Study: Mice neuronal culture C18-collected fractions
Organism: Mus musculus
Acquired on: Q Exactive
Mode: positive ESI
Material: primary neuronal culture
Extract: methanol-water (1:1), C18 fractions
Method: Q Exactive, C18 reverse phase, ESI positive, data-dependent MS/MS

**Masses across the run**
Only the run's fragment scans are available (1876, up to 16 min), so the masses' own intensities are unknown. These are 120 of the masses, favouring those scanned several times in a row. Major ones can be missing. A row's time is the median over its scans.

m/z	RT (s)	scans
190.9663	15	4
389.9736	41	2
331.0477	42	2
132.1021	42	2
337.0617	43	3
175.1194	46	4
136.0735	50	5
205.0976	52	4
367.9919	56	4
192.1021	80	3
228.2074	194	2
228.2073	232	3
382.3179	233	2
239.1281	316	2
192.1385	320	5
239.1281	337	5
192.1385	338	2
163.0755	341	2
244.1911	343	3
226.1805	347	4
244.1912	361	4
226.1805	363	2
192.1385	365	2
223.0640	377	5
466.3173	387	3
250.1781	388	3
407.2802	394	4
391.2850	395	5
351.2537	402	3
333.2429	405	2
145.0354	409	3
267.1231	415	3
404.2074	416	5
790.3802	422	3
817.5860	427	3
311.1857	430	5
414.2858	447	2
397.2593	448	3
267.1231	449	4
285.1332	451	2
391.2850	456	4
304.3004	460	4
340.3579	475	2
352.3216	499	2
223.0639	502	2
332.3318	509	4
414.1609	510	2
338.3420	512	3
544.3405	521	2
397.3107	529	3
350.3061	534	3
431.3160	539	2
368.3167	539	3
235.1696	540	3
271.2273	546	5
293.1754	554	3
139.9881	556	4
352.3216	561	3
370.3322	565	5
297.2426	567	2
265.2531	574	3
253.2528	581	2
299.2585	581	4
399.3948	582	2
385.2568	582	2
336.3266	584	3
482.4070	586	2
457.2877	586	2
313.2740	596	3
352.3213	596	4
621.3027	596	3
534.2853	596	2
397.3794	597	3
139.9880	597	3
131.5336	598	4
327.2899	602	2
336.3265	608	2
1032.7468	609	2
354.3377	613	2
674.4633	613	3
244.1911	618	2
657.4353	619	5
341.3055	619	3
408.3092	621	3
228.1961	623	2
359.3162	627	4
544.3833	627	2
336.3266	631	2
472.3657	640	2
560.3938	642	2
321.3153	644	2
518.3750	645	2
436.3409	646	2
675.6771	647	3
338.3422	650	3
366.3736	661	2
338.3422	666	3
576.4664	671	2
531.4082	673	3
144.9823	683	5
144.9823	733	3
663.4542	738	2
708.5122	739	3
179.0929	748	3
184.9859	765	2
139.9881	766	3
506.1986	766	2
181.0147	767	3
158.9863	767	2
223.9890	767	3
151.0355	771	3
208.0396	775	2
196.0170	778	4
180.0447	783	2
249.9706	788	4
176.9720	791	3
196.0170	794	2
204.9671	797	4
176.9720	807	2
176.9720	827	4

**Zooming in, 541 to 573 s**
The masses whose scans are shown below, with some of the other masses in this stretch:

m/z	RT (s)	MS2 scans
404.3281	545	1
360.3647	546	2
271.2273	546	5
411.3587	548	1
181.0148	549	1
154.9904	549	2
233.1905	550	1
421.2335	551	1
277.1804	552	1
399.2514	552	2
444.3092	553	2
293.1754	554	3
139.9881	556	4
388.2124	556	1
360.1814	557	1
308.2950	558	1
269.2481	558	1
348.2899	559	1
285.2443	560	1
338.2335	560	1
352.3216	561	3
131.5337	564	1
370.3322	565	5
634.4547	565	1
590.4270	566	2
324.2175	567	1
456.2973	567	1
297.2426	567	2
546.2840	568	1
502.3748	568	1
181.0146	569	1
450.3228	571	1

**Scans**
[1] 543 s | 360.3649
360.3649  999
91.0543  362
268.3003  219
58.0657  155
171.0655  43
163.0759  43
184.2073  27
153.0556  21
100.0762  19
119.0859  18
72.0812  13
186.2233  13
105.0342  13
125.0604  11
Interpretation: Cetalkonium, CCCCCCCCCCCCCCCC[N+](C)(C)Cc1ccccc1 or a close isomer (C25H46N, [M]+).
Peak assignments:
- 58.0657: C3H8N+
- 91.0543: C7H7+
- 119.0859: C9H11+
- 268.3003: C18H38N+
- 360.3649: C25H46N+ (precursor)

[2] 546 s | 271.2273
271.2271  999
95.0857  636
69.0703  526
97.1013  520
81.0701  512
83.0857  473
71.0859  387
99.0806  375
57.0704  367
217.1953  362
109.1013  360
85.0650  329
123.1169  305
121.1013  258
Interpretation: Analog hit: 8-hydroxy-8-(3-octyloxiran-2-yl)octanoic acid | CCCCCCCCC1OC1C(O)CCCCCCC(=O)O | [M+H-H2O]+ | delta -26.0157 | -C2H2. That gives C16H31O3+. The scaffold is a hypothesis.
Peak assignments:
- 57.0704: C4H9+
- 69.0703: C5H9+
- 71.0859: C5H11+
- 81.0701: C6H9+
- 83.0857: C6H11+
- 85.0650: C5H9O+
- 95.0857: C7H11+
- 97.1013: C7H13+
- 99.0806: C6H11O+
- 109.1013: C8H13+
- 121.1013: C9H13+
- 123.1169: C9H15+
- 217.1953: C16H25+
- 271.2271: C16H31O3+ (precursor)

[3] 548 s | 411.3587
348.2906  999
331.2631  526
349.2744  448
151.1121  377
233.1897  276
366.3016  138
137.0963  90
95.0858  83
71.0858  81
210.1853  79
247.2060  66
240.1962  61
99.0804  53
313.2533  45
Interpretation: Mass differences fit C2H7N to 366.3016. Small ions: 151.1121 C10H15O+, 137.0963 C9H13O+, 99.0804 C6H11O+, 95.0858 C7H11+, 71.0858 C5H11+. Tentative formulas, best first: C24H47N2O3+ 0.24.

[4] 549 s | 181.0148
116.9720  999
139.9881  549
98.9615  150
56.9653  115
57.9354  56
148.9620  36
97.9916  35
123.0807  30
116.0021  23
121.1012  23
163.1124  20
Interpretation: Likely inorganic or metal-containing ion.

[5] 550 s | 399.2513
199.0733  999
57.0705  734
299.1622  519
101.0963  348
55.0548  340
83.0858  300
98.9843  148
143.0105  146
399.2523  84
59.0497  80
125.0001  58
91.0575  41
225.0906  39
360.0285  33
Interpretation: Best structure, with high confidence: Tri(butoxyethyl)phosphate, CCCCOCCOP(=O)(OCCOCCCC)OCCOCCCC (C18H39O7P, [M+H]+).
Chance of each structure for C18H39O7P [M+H]+:
- Tri(butoxyethyl)phosphate, CCCCOCCOP(=O)(OCCOCCCC)OCCOCCCC, p=0.97
- other, p=0.03
Peak assignments:
- 55.0548: C4H7+
- 57.0705: C4H9+ (*CCCC)
- 59.0497: C3H7O+
- 83.0858: C6H11+
- 98.9843: H4O4P+
- 101.0963: C6H13O+ (*CCOCCCC)
- 125.0001: C2H6O4P+
- 143.0105: C2H8O5P+
- 199.0733: C6H16O5P+
- 299.1622: C12H28O6P+ (*OP(=O)(OCCOCCCC)OCCOCCCC)
- 399.2523: C18H40O7P+ (precursor)

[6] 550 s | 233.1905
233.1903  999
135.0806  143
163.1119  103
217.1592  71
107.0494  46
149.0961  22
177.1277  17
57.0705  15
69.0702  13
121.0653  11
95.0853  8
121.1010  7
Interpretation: Ion formula C16H25O+; adduct and structure open.
Peak assignments:
- 57.0705: C4H9+
- 69.0702: C5H9+
- 95.0853: C7H11+
- 107.0494: C7H7O+
- 121.0653: C8H9O+
- 121.1010: C9H13+
- 135.0806: C9H11O+
- 149.0961: C10H13O+
- 163.1119: C11H15O+
- 177.1277: C12H17O+
- 217.1592: C15H21O+
- 233.1903: C16H25O+ (precursor)

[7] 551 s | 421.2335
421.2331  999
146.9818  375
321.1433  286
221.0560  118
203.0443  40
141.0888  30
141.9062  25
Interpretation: Appears at about the same time as scan 5, and together they fit one molecule, C18H39O7P, as [M+H]+ there and [M+Na]+ here. The ion is then C18H39NaO7P+.
Chance of each structure for C18H39O7P [M+Na]+:
- Tri(butoxyethyl)phosphate, CCCCOCCOP(=O)(OCCOCCCC)OCCOCCCC, p=0.17
- other, p=0.83
Peak assignments:
- 141.0888: C6H14NaO2+
- 146.9818: C2H5NaO4P+
- 203.0443: C6H13NaO4P+
- 221.0560: C6H15NaO5P+
- 321.1433: C12H27NaO6P+
- 421.2331: C18H39NaO7P+ (precursor)

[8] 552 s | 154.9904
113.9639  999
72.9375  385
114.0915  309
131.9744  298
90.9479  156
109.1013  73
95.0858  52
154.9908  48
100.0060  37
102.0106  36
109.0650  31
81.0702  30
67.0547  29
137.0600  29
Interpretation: Likely iron adduct ion: FeC4H7N2O+.

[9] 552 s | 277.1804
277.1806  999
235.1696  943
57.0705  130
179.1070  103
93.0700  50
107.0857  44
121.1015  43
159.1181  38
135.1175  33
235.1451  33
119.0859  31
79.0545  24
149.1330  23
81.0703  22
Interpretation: Ion formula C17H25O3+; adduct and structure open.
Peak assignments:
- 57.0705: C4H9+
- 93.0700: C7H9+
- 107.0857: C8H11+
- 121.1015: C9H13+
- 179.1070: C11H15O2+
- 235.1696: C15H23O2+
- 277.1806: C17H25O3+ (precursor)

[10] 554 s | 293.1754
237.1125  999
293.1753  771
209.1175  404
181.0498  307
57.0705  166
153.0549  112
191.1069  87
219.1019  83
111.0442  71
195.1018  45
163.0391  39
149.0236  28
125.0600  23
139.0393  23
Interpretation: C17H25O4+; most likely C17H24O4 as [M+H]+. No structure assigned.
Peak assignments:
- 57.0705: C4H9+
- 111.0442: C6H7O2+
- 153.0549: C8H9O3+
- 181.0498: C9H9O4+
- 191.1069: C12H15O2+
- 195.1018: C11H15O3+
- 209.1175: C12H17O3+
- 219.1019: C13H15O3+
- 237.1125: C13H17O4+
- 293.1753: C17H25O4+ (precursor)

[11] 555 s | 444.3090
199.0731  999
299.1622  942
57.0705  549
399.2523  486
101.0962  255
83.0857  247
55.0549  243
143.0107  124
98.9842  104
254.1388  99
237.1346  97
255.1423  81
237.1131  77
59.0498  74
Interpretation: C20H47NO7P+; most likely C20H43O7P as [M+NH4]+. No structure assigned.
Peak assignments:
- 55.0549: C4H7+
- 57.0705: C4H9+
- 59.0498: C3H7O+
- 83.0857: C6H11+
- 98.9842: H4O4P+
- 101.0962: C6H13O+
- 143.0107: C2H8O5P+
- 199.0731: C6H16O5P+
- 299.1622: C12H28O6P+
- 399.2523: C18H40O7P+

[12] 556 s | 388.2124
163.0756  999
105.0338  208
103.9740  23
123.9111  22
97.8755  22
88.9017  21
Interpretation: Ion formula C22H30NO5+; adduct and structure open.
Peak assignments:
- 105.0338: C7H5O+
- 163.0756: C10H11O2+

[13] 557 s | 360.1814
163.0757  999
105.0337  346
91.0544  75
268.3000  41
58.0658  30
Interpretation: Ion formula C20H26NO5+; adduct and structure open.
Peak assignments:
- 91.0544: C7H7+
- 105.0337: C7H5O+
- 163.0757: C10H11O2+

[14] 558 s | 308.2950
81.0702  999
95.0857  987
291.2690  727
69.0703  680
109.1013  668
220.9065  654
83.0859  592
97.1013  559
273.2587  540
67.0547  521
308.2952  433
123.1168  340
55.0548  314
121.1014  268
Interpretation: Tentatively the lipid FA 20:2 amide (C20H37NO, [M+H]+).
Peak assignments:
- 55.0548: C4H7+
- 67.0547: C5H7+
- 69.0703: C5H9+
- 81.0702: C6H9+
- 83.0859: C6H11+
- 95.0857: C7H11+
- 97.1013: C7H13+
- 109.1013: C8H13+
- 121.1014: C9H13+
- 123.1168: C9H15+
- 273.2587: C20H33+
- 291.2690: C20H35O+
- 308.2952: C20H38NO+ (precursor)

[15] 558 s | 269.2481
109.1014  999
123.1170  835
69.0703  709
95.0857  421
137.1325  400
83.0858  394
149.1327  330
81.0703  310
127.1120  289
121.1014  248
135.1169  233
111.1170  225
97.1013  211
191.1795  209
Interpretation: C17H33O2+; most likely C17H32O2 as [M+H]+. No structure assigned.
Chance of each structure for C17H32O2 [M+H]+:
- CC(O)CC1C(C)(O)CCC2C(C)(C)CCCC21C, p=0.16
- other, p=0.84
Peak assignments:
- 69.0703: C5H9+
- 81.0703: C6H9+
- 83.0858: C6H11+
- 95.0857: C7H11+
- 97.1013: C7H13+
- 109.1014: C8H13+
- 111.1170: C8H15+
- 121.1014: C9H13+
- 123.1170: C9H15+
- 127.1120: C8H15O+
- 135.1169: C10H15+
- 137.1325: C10H17+
- 191.1795: C14H23+

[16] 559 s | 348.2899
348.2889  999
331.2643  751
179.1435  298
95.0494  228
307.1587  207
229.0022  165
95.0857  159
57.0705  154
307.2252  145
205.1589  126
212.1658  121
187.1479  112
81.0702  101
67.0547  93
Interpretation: Ion formula probably C22H38NO2+.
Peak assignments:
- 57.0705: C4H9+
- 67.0547: C5H7+
- 81.0702: C6H9+
- 95.0494: C6H7O+
- 95.0857: C7H11+
- 179.1435: C12H19O+
- 187.1479: C14H19+
- 205.1589: C14H21O+
- 212.1658: C12H22NO2+
- 331.2643: C22H35O2+
- 348.2889: C22H38NO2+ (precursor)

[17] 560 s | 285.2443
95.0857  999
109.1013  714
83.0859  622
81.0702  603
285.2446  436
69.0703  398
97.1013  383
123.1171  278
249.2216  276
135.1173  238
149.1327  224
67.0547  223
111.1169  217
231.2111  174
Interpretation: Small ions: 123.1171 C9H15+, 111.1169 C8H15+, 109.1013 C8H13+, 97.1013 C7H13+, 95.0857 C7H11+, 83.0859 C6H11+, 81.0702 C6H9+, 69.0703 C5H9+, 67.0547 C5H7+.

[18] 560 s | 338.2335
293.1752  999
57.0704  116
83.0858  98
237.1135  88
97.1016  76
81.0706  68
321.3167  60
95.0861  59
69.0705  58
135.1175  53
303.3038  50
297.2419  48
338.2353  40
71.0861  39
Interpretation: Mass differences fit C2H7N to 293.1752. Tentative formulas, best first: C19H32NO4+ 0.78. If C19H32NO4+: peaks explained: 293.1752 C17H25O4+, 237.1135 C13H17O4+, 135.1175 C10H15+, 97.1016 C7H13+, 95.0861 C7H11+, 83.0858 C6H11+, 81.0706 C6H9+, 69.0705 C5H9+, 57.0704 C4H9+.

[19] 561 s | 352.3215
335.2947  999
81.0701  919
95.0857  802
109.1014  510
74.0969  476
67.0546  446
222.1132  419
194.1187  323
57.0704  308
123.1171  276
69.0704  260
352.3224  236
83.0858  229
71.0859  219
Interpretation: Ion formula C22H42NO2+; adduct and structure open. Likely class: Fatty Acyls.
Peak assignments:
- 57.0704: C4H9+
- 67.0546: C5H7+
- 69.0704: C5H9+
- 71.0859: C5H11+
- 81.0701: C6H9+
- 83.0858: C6H11+
- 95.0857: C7H11+
- 109.1014: C8H13+
- 123.1171: C9H15+
- 335.2947: C22H39O2+
- 352.3224: C22H42NO2+ (precursor)

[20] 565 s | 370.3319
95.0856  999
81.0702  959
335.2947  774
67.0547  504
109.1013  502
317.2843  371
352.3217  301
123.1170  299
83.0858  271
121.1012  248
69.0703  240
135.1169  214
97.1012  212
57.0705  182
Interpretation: C22H44NO3+; most likely C22H43NO3 as [M+H]+. No structure assigned.
Peak assignments:
- 57.0705: C4H9+
- 67.0547: C5H7+
- 69.0703: C5H9+
- 81.0702: C6H9+
- 83.0858: C6H11+
- 95.0856: C7H11+
- 97.1012: C7H13+
- 109.1013: C8H13+
- 121.1012: C9H13+
- 123.1170: C9H15+
- 135.1169: C10H15+
- 317.2843: C22H37O+
- 335.2947: C22H39O2+
- 352.3217: C22H42NO2+

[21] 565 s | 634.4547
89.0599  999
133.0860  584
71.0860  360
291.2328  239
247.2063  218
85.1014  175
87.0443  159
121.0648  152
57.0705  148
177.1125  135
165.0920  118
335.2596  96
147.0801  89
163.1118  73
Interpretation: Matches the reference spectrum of Nonoxynol-9. Formula C33H60O10, ion [M+NH4]+, structure C(CCCCCCCC)c1ccc(OCCOCCOCCOCCOCCOCCOCCOCCOCCO)cc1.
Peak assignments:
- 57.0705: C4H9+ (*CCCC)
- 71.0860: C5H11+ (*CCCCC)
- 85.1014: C6H13+ (*CCCCCC)
- 87.0443: C4H7O2+
- 89.0599: C4H9O2+ (*CCOCCO)
- 121.0648: C8H9O+
- 133.0860: C6H13O3+ (*CCOCCOCCO)
- 147.0801: C10H11O+
- 163.1118: C11H15O+
- 165.0920: C10H13O2+
- 177.1125: C8H17O4+ (*CCOCCOCCOCCO)
- 247.2063: C17H27O+ (*CCOc1ccc(CCCCCCCCC)cc1)
- 291.2328: C19H31O2+ (*CCOCCOc1ccc(CCCCCCCCC)cc1)
- 335.2596: C21H35O3+ (*CCOCCOCCOc1ccc(CCCCCCCCC)cc1)

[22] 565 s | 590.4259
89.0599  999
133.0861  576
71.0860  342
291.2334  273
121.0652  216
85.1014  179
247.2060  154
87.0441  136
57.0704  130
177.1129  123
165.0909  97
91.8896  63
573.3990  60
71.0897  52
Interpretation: [M+NH4]+ of C31H56O9; a weak lead is CCCCCCCCCc1ccc(OCCOCCOCCOCCOCCOCCOCCOCCO)cc1 or something close to it. Likely class: Phenol ethers.
Chance of each structure for C31H56O9 [M+NH4]+:
- CCCCCCCCCc1ccc(OCCOCCOCCOCCOCCOCCOCCOCCO)cc1, p=0.42
- CCCCCCC(C)(C)c1ccc(OCCOCCOCCOCCOCCOCCOCCOCCO)cc1, p=0.07
- CCC(C)CCC(CC)c1ccc(OCCOCCOCCOCCOCCOCCOCCOCCO)cc1, p=0.03
- other, p=0.48
Peak assignments:
- 57.0704: C4H9+
- 71.0860: C5H11+
- 85.1014: C6H13+
- 87.0441: C4H7O2+
- 121.0652: C8H9O+
- 165.0909: C10H13O2+
- 247.2060: C17H27O+
- 573.3990: C31H57O9+

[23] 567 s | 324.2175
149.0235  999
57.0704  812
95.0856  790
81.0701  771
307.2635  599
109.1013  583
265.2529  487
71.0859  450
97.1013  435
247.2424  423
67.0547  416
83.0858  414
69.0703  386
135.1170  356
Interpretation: C18H30NO4+; most likely C18H26O4 as [M+NH4]+. No structure assigned.
Peak assignments:
- 57.0704: C4H9+
- 67.0547: C5H7+
- 69.0703: C5H9+
- 71.0859: C5H11+
- 81.0701: C6H9+
- 83.0858: C6H11+
- 95.0856: C7H11+
- 97.1013: C7H13+
- 109.1013: C8H13+
- 135.1170: C10H15+
- 149.0235: C8H5O3+

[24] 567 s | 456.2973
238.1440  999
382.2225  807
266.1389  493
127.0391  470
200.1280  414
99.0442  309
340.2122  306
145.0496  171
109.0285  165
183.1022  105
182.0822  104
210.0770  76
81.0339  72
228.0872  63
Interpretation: Ion formula probably C24H42NO7+.
Peak assignments:
- 81.0339: C5H5O+
- 99.0442: C5H7O2+
- 109.0285: C6H5O2+
- 127.0391: C6H7O3+
- 145.0496: C6H9O4+
- 182.0822: C9H12NO3+
- 183.1022: C10H15O3+
- 200.1280: C10H18NO3+
- 210.0770: C10H12NO4+
- 228.0872: C10H14NO5+
- 238.1440: C13H20NO3+
- 266.1389: C14H20NO4+
- 340.2122: C18H30NO5+
- 382.2225: C20H32NO6+

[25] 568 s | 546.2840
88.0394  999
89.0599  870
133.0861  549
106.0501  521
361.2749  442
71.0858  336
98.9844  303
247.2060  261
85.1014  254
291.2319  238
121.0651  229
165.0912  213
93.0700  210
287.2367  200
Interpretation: Tentatively the lipid LPS 20:4 (C26H44NO9P, [M+H]+).
Peak assignments:
- 71.0858: C5H11+
- 85.1014: C6H13+
- 88.0394: C3H6NO2+
- 89.0599: C4H9O2+
- 93.0700: C7H9+
- 98.9844: H4O4P+
- 106.0501: C3H8NO3+
- 121.0651: C8H9O+
- 133.0861: C6H13O3+
- 165.0912: C10H13O2+
- 247.2060: C17H27O+
- 287.2367: C20H31O+
- 291.2319: C19H31O2+
- 361.2749: C23H37O3+

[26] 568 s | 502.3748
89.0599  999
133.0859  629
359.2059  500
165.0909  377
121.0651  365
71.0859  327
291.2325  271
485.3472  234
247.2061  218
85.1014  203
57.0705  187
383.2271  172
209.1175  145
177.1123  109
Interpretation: C27H52NO7+; most likely C27H48O7 as [M+NH4]+. No structure assigned.
Chance of each structure for C27H48O7 [M+NH4]+:
- CCCCCCC(C)(C)c1ccc(OCCOCCOCCOCCOCCOCCO)cc1, p=0.21
- CCCCCCCCCc1ccc(OCCOCCOCCOCCOCCOCCO)cc1, p=0.14
- other, p=0.65
Peak assignments:
- 57.0705: C4H9+
- 71.0859: C5H11+
- 85.1014: C6H13+
- 121.0651: C8H9O+
- 165.0909: C10H13O2+
- 209.1175: C12H17O3+
- 247.2061: C17H27O+
- 359.2059: C18H31O7+
- 485.3472: C27H49O7+

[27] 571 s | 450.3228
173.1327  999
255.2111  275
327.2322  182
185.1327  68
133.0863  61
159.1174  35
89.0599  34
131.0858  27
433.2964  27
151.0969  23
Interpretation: Likely CC(C)c1ccc2c(c1)CCC1C(C)(C(=O)OCCOCCOCCO)CCCC21C (C26H40O5, [M+NH4]+).
Chance of each structure for C26H40O5 [M+NH4]+:
- CC(C)c1ccc2c(c1)CCC1C(C)(C(=O)OCCOCCOCCO)CCCC21C, p=0.75
- other, p=0.25
Peak assignments:
- 173.1327: C13H17+
- 185.1327: C14H17+
- 255.2111: C19H27+ (*C1(C)CCCC2(C)c3ccc(C(C)C)cc3CCC12)

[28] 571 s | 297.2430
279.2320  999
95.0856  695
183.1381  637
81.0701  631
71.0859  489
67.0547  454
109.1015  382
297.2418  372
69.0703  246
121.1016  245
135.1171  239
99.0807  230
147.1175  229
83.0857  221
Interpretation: Ion formula C18H33O3+; adduct and structure open.
Peak assignments:
- 67.0547: C5H7+
- 69.0703: C5H9+
- 71.0859: C5H11+
- 81.0701: C6H9+
- 83.0857: C6H11+
- 95.0856: C7H11+
- 99.0807: C6H11O+
- 109.1015: C8H13+
- 121.1016: C9H13+
- 135.1171: C10H15+
- 147.1175: C11H15+
- 183.1381: C11H19O2+
- 279.2320: C18H31O2+
- 297.2418: C18H33O3+ (precursor)

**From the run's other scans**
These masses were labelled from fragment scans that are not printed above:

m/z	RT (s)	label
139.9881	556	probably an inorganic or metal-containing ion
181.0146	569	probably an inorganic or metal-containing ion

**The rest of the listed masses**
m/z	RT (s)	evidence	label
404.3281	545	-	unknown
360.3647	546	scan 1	Cetalkonium or an isomer, C25H46N [M]+, usually a lab contaminant
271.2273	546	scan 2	C16H31O3+
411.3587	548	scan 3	unknown
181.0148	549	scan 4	probably an inorganic or metal-containing ion
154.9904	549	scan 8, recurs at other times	probably an iron adduct ion (perhaps background, or a peak's tail)
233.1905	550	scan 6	C16H25O+
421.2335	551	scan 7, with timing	probably [M+Na]+ of the molecule that gives 399.2514 (Tri(butoxyethyl)phosphate), usually a lab contaminant
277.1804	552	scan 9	C17H25O3+
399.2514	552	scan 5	Tri(butoxyethyl)phosphate, C18H39O7P [M+H]+, usually a lab contaminant
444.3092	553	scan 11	probably C20H43O7P [M+NH4]+
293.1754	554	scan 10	probably C17H24O4 [M+H]+
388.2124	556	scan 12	C22H30NO5+
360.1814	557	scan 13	C20H26NO5+
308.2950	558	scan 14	tentatively FA 20:2 amide, C20H37NO [M+H]+
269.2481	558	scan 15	probably C17H32O2 [M+H]+
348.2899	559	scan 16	tentatively C22H38NO2+
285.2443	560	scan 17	unknown
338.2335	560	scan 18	unknown
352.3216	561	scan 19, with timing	probably [M+H-H2O]+ of the molecule that gives 370.3322 (C22H43NO3)
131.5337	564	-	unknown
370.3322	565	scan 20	probably C22H43NO3 [M+H]+
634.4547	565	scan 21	putatively Nonoxynol-9, C33H60O10 [M+NH4]+, usually a lab contaminant
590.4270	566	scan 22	tentatively CCCCCCCCCc1ccc(OCCOCCOCCOCCOCCOCCOCCOCCO)cc1 or an isomer, C31H56O9 [M+NH4]+, usually a lab contaminant
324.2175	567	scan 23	probably C18H26O4 [M+NH4]+
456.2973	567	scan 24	tentatively C24H42NO7+
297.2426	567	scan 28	C18H33O3+
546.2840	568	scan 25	tentatively LPS 20:4, C26H44NO9P [M+H]+
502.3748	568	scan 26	probably C27H48O7 [M+NH4]+
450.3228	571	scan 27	likely CC(C)c1ccc2c(c1)CCC1C(C)(C(=O)OCCOCCOCCO)CCCC21C, C26H40O5 [M+NH4]+, usually a lab contaminant

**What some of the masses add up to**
- At 552 s, 2 masses probably come from one molecule, Tri(butoxyethyl)phosphate (C18H39O7P), usually a lab contaminant: 399.2514 [M+H]+ and 421.2335 [M+Na]+.
- At 565 s, 2 masses probably come from one molecule, C22H43NO3: 370.3322 [M+H]+ and 352.3216 [M+H-H2O]+.